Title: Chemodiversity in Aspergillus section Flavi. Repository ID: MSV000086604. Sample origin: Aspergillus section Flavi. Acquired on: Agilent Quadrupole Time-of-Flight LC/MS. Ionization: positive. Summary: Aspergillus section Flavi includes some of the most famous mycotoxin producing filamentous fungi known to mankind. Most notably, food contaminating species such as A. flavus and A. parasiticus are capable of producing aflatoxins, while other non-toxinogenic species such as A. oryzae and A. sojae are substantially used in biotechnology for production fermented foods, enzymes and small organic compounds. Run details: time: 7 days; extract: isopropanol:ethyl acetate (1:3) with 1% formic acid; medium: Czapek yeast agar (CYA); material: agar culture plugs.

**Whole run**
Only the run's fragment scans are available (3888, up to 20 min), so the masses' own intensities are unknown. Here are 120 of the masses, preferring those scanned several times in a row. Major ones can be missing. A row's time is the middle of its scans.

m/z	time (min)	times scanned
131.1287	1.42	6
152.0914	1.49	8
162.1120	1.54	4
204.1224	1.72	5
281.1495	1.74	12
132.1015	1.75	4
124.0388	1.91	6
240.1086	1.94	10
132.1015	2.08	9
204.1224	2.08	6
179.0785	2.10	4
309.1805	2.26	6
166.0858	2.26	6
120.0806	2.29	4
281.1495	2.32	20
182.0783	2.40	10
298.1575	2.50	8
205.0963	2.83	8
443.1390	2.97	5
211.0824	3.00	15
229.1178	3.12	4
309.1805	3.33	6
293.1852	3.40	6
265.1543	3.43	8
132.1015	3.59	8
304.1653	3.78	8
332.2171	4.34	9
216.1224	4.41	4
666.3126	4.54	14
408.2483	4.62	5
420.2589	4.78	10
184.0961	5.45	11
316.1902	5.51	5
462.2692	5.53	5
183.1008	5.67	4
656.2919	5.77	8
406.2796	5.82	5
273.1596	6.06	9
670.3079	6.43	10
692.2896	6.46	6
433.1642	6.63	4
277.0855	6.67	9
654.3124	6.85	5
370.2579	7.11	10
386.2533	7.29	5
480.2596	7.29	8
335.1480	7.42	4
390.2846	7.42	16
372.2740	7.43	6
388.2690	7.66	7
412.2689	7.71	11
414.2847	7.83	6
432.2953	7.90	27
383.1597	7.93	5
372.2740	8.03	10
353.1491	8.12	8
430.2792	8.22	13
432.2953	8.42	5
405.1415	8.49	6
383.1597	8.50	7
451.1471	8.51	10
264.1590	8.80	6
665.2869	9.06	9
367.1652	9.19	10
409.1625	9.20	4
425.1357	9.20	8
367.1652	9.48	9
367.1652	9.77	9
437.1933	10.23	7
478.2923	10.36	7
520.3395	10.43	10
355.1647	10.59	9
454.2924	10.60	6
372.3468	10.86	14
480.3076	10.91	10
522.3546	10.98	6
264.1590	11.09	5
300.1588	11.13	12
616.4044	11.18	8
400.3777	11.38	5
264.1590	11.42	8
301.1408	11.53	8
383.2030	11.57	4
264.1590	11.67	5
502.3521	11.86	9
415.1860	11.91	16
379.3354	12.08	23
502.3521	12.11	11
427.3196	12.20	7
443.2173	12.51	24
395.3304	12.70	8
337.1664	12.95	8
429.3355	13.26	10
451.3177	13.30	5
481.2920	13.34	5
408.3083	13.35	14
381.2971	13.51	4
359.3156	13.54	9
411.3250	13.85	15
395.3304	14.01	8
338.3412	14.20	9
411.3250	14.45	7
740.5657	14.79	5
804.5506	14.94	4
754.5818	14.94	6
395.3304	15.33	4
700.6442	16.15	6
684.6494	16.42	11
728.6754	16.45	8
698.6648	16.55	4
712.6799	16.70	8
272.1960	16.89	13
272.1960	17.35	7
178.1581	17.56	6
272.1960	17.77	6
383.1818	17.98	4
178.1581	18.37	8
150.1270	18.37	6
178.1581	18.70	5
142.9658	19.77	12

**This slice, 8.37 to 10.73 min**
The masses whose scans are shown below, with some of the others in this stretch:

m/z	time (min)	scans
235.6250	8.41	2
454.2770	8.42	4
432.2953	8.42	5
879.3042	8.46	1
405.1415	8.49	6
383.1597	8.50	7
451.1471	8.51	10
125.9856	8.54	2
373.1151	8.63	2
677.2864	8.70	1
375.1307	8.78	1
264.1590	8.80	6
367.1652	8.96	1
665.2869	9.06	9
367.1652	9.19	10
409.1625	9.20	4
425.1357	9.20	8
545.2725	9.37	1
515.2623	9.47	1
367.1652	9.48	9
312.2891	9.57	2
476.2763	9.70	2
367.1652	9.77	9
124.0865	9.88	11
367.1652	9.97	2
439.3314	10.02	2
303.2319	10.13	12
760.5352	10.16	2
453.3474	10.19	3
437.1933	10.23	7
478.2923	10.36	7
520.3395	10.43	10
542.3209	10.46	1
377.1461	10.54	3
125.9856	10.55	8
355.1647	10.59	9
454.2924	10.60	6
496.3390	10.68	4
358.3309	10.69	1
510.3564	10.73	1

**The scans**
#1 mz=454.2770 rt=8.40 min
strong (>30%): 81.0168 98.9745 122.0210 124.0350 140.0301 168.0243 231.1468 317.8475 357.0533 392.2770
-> Ion formula probably C22H41NNaO7+. A better scan would help confirm this.

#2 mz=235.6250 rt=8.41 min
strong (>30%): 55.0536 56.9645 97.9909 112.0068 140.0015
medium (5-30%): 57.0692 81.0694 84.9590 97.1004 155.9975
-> No confident formula. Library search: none.

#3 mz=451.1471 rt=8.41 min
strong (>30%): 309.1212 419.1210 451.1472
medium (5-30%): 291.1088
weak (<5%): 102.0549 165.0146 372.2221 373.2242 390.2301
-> Ion formula probably C22H24N2NaO7+.
Assigned peaks: 102.0549: C4H8NO2+ | 291.1088: C16H16N2NaO2+ | 419.1210: C21H20N2NaO6+ (CH4O lost) | 451.1472: C22H24N2NaO7+ (precursor)

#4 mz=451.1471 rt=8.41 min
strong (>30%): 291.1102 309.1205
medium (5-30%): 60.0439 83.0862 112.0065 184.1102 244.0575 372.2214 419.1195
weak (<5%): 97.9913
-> Likely formula C22H24N2O7 ([M+Na]+, ion C22H24N2NaO7+).
Assigned peaks: 60.0439: C2H6NO+ | 83.0862: C6H11+ | 244.0575: C11H11NNaO4+ | 291.1102: C16H16N2NaO2+ | 309.1205: C16H18N2NaO3+ | 419.1195: C21H20N2NaO6+ (CH4O lost)

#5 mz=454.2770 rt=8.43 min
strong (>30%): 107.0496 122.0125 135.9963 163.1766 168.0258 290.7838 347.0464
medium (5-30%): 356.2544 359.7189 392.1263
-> Ion formula C22H41NNaO7+; adduct and structure open. A better scan would help confirm this. Much of the strong signal is not assigned to this ion.

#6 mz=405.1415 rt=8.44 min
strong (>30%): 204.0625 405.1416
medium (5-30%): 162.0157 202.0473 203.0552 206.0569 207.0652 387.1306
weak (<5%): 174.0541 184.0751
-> Likely formula C21H22N2O5 ([M+Na]+, ion C21H22N2NaO5+). Another ion of the same compound would help confirm this.
Assigned peaks: 162.0157: C6H5NNaO3+ | 202.0473: C9H9NNaO3+ | 203.0552: C9H10NNaO3+• | 204.0625: C9H11NNaO3+ | 206.0569: C12H9NNaO+ | 207.0652: C11H11O4+ | 387.1306: C21H20N2NaO4+ (H2O lost) | 405.1416: C21H22N2NaO5+ (precursor)

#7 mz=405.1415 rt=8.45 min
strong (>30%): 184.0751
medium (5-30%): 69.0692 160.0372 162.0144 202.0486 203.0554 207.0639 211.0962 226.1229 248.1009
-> By mass alone: 69.0692 C5H9+. No confident formula. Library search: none.

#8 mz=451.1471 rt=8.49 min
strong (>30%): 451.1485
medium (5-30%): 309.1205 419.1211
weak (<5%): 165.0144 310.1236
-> Ion formula probably C22H24N2NaO7+.
Assigned peaks: 309.1205: C16H18N2NaO3+ | 419.1211: C21H20N2NaO6+ (CH4O lost) | 451.1485: C22H24N2NaO7+ (precursor)

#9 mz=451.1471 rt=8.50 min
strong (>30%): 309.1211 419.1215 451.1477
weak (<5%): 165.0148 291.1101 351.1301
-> Ion formula probably C22H24N2NaO7+.
Assigned peaks: 165.0148: C6H6NaO4+ | 291.1101: C16H16N2NaO2+ | 419.1215: C21H20N2NaO6+ (CH4O lost) | 451.1477: C22H24N2NaO7+ (precursor)

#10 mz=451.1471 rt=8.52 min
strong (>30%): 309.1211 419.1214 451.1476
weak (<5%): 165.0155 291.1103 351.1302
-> Ion formula probably C22H24N2NaO7+.
Assigned peaks: 291.1103: C16H16N2NaO2+ | 419.1214: C21H20N2NaO6+ (CH4O lost) | 451.1476: C22H24N2NaO7+ (precursor)

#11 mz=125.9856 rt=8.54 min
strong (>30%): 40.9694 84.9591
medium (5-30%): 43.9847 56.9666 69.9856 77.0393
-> Reads as inorganic or metal-containing ion.

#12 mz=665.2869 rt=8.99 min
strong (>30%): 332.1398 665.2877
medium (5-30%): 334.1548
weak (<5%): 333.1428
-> Ion formula C40H37N6O4+; adduct and structure open. Likely class: Indoles and derivatives.
Assigned peaks: 334.1548: C20H20N3O2+ | 665.2877: C40H37N6O4+ (precursor)

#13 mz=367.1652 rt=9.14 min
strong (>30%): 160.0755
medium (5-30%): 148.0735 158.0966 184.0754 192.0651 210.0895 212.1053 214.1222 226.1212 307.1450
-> Likely formula C21H22N2O4 ([M+H]+, ion C21H23N2O4+).
Assigned peaks: 158.0966: C11H12N+ | 160.0755: C10H10NO+ | 184.0754: C12H10NO+ | 192.0651: C10H10NO3+ | 214.1222: C14H16NO+ | 226.1212: C15H16NO+
Ranked candidates for C21H22N2O4 [M+H]+: Speradine a, CC(=O)C1=C(O)C2C3C4C(=O)N(C)c5cccc(c54)CC3C(C)(C)N2C1=O: 0.42 | other: 0.58

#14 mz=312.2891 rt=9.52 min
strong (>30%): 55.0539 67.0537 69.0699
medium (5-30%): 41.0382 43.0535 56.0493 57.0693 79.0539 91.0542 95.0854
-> Likely formula C19H37NO2 ([M+H]+, ion C19H38NO2+).
Assigned peaks: 41.0382: C3H5+ | 43.0535: C3H7+ | 55.0539: C4H7+ | 56.0493: C3H6N+ | 57.0693: C4H9+ | 67.0537: C5H7+ | 69.0699: C5H9+ | 79.0539: C6H7+ | 91.0542: C7H7+ | 95.0854: C7H11+

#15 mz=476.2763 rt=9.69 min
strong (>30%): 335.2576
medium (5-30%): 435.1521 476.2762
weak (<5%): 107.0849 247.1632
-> lysophosphatidylethanolamine; LPE 18:3; C23H42NO7P; [M+H]+.
Assigned peaks: 335.2576: C21H35O3+ | 476.2762: C23H43NO7P+ (precursor)

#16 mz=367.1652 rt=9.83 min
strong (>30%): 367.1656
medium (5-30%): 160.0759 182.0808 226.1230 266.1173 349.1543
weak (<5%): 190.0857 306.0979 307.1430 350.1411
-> Likely formula C21H22N2O4 ([M+H]+, ion C21H23N2O4+). Likely class: Isoindoles and derivatives.
Assigned peaks: 160.0759: C10H10NO+ | 182.0808: C9H12NO3+ | 190.0857: C11H12NO2+ | 226.1230: C15H16NO+ | 266.1173: C17H16NO2+ | 306.0979: C18H14N2O3+• | 307.1430: C19H19N2O2+ (C2H4O2 lost) | 349.1543: C21H21N2O3+ (H2O lost) | 367.1656: C21H23N2O4+ (precursor)
Ranked candidates for C21H22N2O4 [M+H]+: Speradine a, CC(=O)C1=C(O)C2C3C4C(=O)N(C)c5cccc(c54)CC3C(C)(C)N2C1=O: 0.35 | other: 0.65

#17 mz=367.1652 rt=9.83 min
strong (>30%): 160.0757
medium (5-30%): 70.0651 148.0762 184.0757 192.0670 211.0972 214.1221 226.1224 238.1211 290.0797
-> Likely formula C21H22N2O4 ([M+H]+, ion C21H23N2O4+).
Assigned peaks: 70.0651: C4H8N+ | 148.0762: C9H10NO+ | 160.0757: C10H10NO+ | 184.0757: C12H10NO+ | 192.0670: C13H8N2+• | 214.1221: C14H16NO+ | 226.1224: C15H16NO+ | 238.1211: C16H16NO+ | 290.0797: C18H12NO3+
Ranked candidates for C21H22N2O4 [M+H]+: Speradine a, CC(=O)C1=C(O)C2C3C4C(=O)N(C)c5cccc(c54)CC3C(C)(C)N2C1=O: 0.42 | other: 0.58

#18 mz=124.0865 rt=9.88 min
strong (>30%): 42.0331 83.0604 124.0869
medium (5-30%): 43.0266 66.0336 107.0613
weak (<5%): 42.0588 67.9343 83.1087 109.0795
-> Ion formula C6H10N3+; adduct and structure open.
Assigned peaks: 42.0331: C2H4N+ (C4H6N2 lost) | 66.0336: C4H4N+ (C2H6N2 lost) | 83.0604: C4H7N2+ (C2H3N lost) | 124.0869: C6H10N3+ (precursor)

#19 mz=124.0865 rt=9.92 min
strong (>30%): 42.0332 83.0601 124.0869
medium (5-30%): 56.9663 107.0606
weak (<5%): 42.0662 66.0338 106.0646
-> Ion formula C6H10N3+; adduct and structure open.
Assigned peaks: 42.0332: C2H4N+ (C4H6N2 lost) | 66.0338: C4H4N+ (C2H6N2 lost) | 83.0601: C4H7N2+ (C2H3N lost) | 107.0606: C6H7N2+ (NH3 lost) | 124.0869: C6H10N3+ (precursor)

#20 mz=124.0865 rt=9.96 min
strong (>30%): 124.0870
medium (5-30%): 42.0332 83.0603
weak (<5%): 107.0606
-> Ion formula C6H10N3+; adduct and structure open.
Assigned peaks: 42.0332: C2H4N+ (C4H6N2 lost) | 83.0603: C4H7N2+ (C2H3N lost) | 107.0606: C6H7N2+ (NH3 lost) | 124.0870: C6H10N3+ (precursor)

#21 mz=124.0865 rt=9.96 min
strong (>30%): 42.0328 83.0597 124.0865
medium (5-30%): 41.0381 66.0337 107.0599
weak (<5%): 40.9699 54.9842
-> Ion formula C6H10N3+; adduct and structure open.
Assigned peaks: 41.0381: C3H5+ (C3H5N3 lost) | 42.0328: C2H4N+ (C4H6N2 lost) | 66.0337: C4H4N+ (C2H6N2 lost) | 83.0597: C4H7N2+ (C2H3N lost) | 107.0599: C6H7N2+ (NH3 lost) | 124.0865: C6H10N3+ (precursor)

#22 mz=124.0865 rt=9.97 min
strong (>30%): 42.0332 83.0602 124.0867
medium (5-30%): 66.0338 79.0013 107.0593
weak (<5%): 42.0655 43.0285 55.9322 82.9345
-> Ion formula C6H10N3+; adduct and structure open.
Assigned peaks: 42.0332: C2H4N+ (C4H6N2 lost) | 66.0338: C4H4N+ (C2H6N2 lost) | 83.0602: C4H7N2+ (C2H3N lost) | 107.0593: C6H7N2+ (NH3 lost) | 124.0867: C6H10N3+ (precursor)

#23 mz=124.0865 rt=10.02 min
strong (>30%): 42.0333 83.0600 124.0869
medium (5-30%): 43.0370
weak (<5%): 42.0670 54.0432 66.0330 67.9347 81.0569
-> Ion formula C6H10N3+; adduct and structure open.
Assigned peaks: 42.0333: C2H4N+ (C4H6N2 lost) | 83.0600: C4H7N2+ (C2H3N lost) | 124.0869: C6H10N3+ (precursor)

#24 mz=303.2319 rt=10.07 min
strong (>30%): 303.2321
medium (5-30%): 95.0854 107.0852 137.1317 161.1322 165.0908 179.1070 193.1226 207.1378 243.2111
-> Ion formula C20H31O2+; adduct and structure open.
Assigned peaks: 95.0854: C7H11+ | 107.0852: C8H11+ | 137.1317: C10H17+ | 161.1322: C12H17+ | 165.0908: C10H13O2+ | 179.1070: C11H15O2+ | 193.1226: C12H17O2+ | 207.1378: C13H19O2+ (C7H12 lost) | 243.2111: C18H27+ (C2H4O2 lost) | 303.2321: C20H31O2+ (precursor)

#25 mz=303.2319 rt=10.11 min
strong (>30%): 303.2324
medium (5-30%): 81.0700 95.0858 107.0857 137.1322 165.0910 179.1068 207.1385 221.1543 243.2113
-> Ion formula C20H31O2+; adduct and structure open.
Assigned peaks: 81.0700: C6H9+ | 95.0858: C7H11+ | 107.0857: C8H11+ | 137.1322: C10H17+ | 165.0910: C10H13O2+ | 179.1068: C11H15O2+ | 303.2324: C20H31O2+ (precursor)

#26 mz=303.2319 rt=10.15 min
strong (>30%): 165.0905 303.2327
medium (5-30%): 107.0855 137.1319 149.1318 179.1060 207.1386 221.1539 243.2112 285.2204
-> Ion formula C20H31O2+; adduct and structure open.
Assigned peaks: 107.0855: C8H11+ | 137.1319: C10H17+ | 149.1318: C11H17+ | 165.0905: C10H13O2+ | 179.1060: C11H15O2+ | 221.1539: C14H21O2+ (C6H10 lost) | 243.2112: C18H27+ (C2H4O2 lost) | 285.2204: C20H29O+ (H2O lost) | 303.2327: C20H31O2+ (precursor)

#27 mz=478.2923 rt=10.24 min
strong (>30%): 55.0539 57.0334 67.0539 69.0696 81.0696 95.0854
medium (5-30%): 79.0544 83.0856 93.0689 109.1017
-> Ion formula C23H45NO7P+; adduct and structure open. Likely class: Glycerophospholipids.
Assigned peaks: 55.0539: C4H7+ | 57.0334: C3H5O+ | 67.0539: C5H7+ | 69.0696: C5H9+ | 79.0544: C6H7+ | 81.0696: C6H9+ | 83.0856: C6H11+ | 93.0689: C7H9+ | 95.0854: C7H11+ | 109.1017: C8H13+

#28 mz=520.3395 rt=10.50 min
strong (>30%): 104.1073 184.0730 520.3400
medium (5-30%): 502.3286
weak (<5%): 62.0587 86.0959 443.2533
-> lysophosphatidylcholine; LPC 18:2; C26H50NO7P; [M+H]+. Double-bond position and branching are not determined.
Assigned peaks: 86.0959: C5H12N+ | 104.1073: C5H14NO+ | 184.0730: C5H15NO4P+ | 443.2533: C23H40O6P+ | 502.3286: C26H49NO6P+ (H2O lost) | 520.3400: C26H51NO7P+ (precursor)

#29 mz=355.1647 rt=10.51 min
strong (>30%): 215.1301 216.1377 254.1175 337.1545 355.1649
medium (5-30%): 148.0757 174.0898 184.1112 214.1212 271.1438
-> Tentatively Asperorydine H, CNc1cccc2c1C(=O)C1C3C(O)=C(C(C)=O)C(=O)N3C(C)(C)C1C2 (C20H22N2O4, [M+H]+).
Assigned peaks: 148.0757: C9H10NO+ | 184.1112: C13H14N+ | 214.1212: C14H16NO+ | 215.1301: C14H17NO+• | 216.1377: C14H18NO+ | 254.1175: C16H16NO2+ | 271.1438: C16H19N2O2+ (C4H4O2 lost) | 337.1545: C20H21N2O3+ (H2O lost) | 355.1649: C20H23N2O4+ (precursor)
Ranked candidates for C20H22N2O4 [M+H]+: Asperorydine H, CNc1cccc2c1C(=O)C1C3C(O)=C(C(C)=O)C(=O)N3C(C)(C)C1C2: 0.66 | other: 0.34

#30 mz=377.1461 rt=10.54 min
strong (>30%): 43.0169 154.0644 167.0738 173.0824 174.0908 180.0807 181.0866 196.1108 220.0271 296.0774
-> Comes out with scan 29, and the two masses fit one molecule, C20H22N2O4, as [M+H]+ there and [M+Na]+ here. That would make the ion C20H22N2NaO4+.
Assigned peaks: 43.0169: C2H3O+ | 154.0644: C11H8N+ | 173.0824: C11H11NO+• | 174.0908: C11H12NO+ | 180.0807: C13H10N+ | 181.0866: C11H12NNa+• | 196.1108: C14H14N+

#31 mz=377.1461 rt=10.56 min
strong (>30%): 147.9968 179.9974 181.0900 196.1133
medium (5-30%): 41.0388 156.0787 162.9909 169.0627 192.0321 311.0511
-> Comes out with scan 29, and the two masses fit one molecule, C20H22N2O4, as [M+H]+ there and [M+Na]+ here. The ion is then C20H22N2NaO4+.

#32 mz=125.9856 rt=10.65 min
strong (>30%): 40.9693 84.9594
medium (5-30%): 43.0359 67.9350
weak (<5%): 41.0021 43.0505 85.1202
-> Reads as inorganic or metal-containing ion.

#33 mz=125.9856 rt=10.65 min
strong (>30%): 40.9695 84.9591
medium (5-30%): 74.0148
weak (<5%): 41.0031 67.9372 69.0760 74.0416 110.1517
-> Reads as inorganic or metal-containing ion.

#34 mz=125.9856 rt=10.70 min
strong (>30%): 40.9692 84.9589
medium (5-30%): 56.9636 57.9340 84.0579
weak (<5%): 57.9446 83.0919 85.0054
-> Reads as inorganic or metal-containing ion.

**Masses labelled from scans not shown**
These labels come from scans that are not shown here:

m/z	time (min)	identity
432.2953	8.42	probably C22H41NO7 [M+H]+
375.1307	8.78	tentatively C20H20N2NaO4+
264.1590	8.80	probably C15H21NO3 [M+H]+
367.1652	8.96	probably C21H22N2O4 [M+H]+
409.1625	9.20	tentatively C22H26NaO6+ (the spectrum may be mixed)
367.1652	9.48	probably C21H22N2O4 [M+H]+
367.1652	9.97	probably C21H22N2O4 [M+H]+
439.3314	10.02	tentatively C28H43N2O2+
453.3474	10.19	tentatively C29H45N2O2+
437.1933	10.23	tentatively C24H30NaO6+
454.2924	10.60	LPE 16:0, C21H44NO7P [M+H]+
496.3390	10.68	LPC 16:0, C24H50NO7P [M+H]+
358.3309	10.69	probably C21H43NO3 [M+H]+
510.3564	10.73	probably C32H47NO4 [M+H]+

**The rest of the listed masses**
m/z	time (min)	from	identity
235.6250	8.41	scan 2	unassigned
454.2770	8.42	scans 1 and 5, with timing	probably [M+Na]+ of the molecule that gives 432.2953 (C22H41NO7)
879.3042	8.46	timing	probably [2M+Na]+ of the molecule that gives 451.1471 (C22H24N2O7)
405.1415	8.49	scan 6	probably C21H22N2O5 [M+Na]+
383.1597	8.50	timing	probably [M+H]+ of the molecule that gives 405.1415 (C21H22N2O5)
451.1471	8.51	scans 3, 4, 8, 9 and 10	probably C22H24N2O7 [M+Na]+
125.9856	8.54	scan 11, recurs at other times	probably an inorganic or metal-containing ion (perhaps background, or a peak's tail)
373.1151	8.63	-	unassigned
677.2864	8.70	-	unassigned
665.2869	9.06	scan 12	C40H37N6O4+
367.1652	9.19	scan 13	probably C21H22N2O4 [M+H]+
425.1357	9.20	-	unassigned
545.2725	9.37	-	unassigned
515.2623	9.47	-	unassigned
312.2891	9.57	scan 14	probably C19H37NO2 [M+H]+
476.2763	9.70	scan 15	LPE 18:3, C23H42NO7P [M+H]+
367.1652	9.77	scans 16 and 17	probably C21H22N2O4 [M+H]+
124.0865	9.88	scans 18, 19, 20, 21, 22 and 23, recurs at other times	C6H10N3+ (perhaps background, or a peak's tail)
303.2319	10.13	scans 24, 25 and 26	C20H31O2+
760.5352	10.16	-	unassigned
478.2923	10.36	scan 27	C23H45NO7P+
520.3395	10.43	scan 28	LPC 18:2, C26H50NO7P [M+H]+
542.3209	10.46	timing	probably [M+Na]+ of the molecule that gives 520.3395 (LPC 18:2)
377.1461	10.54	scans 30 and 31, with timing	probably [M+Na]+ of the molecule that gives 355.1647 (tentatively Asperorydine H)
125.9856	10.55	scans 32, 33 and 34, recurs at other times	probably an inorganic or metal-containing ion (perhaps background, or a peak's tail)
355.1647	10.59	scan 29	tentatively Asperorydine H, C20H22N2O4 [M+H]+

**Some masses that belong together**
- At 8.42 min, 2 masses probably come from one molecule, C22H41NO7: 432.2953 [M+H]+ and 454.2770 [M+Na]+.
- At 8.49 min, 2 masses probably come from one molecule, C21H22N2O5: 405.1415 [M+Na]+ and 383.1597 [M+H]+.
- At 8.51 min, 2 masses probably come from one molecule, C22H24N2O7: 451.1471 [M+Na]+ and 879.3042 [2M+Na]+.
- At 10.43 min, 2 masses probably come from one molecule, LPC 18:2 (C26H50NO7P): 520.3395 [M+H]+ and 542.3209 [M+Na]+.
- At 10.59 min, 2 masses probably come from one molecule, tentatively Asperorydine H (C20H22N2O4): 355.1647 [M+H]+ and 377.1461 [M+Na]+.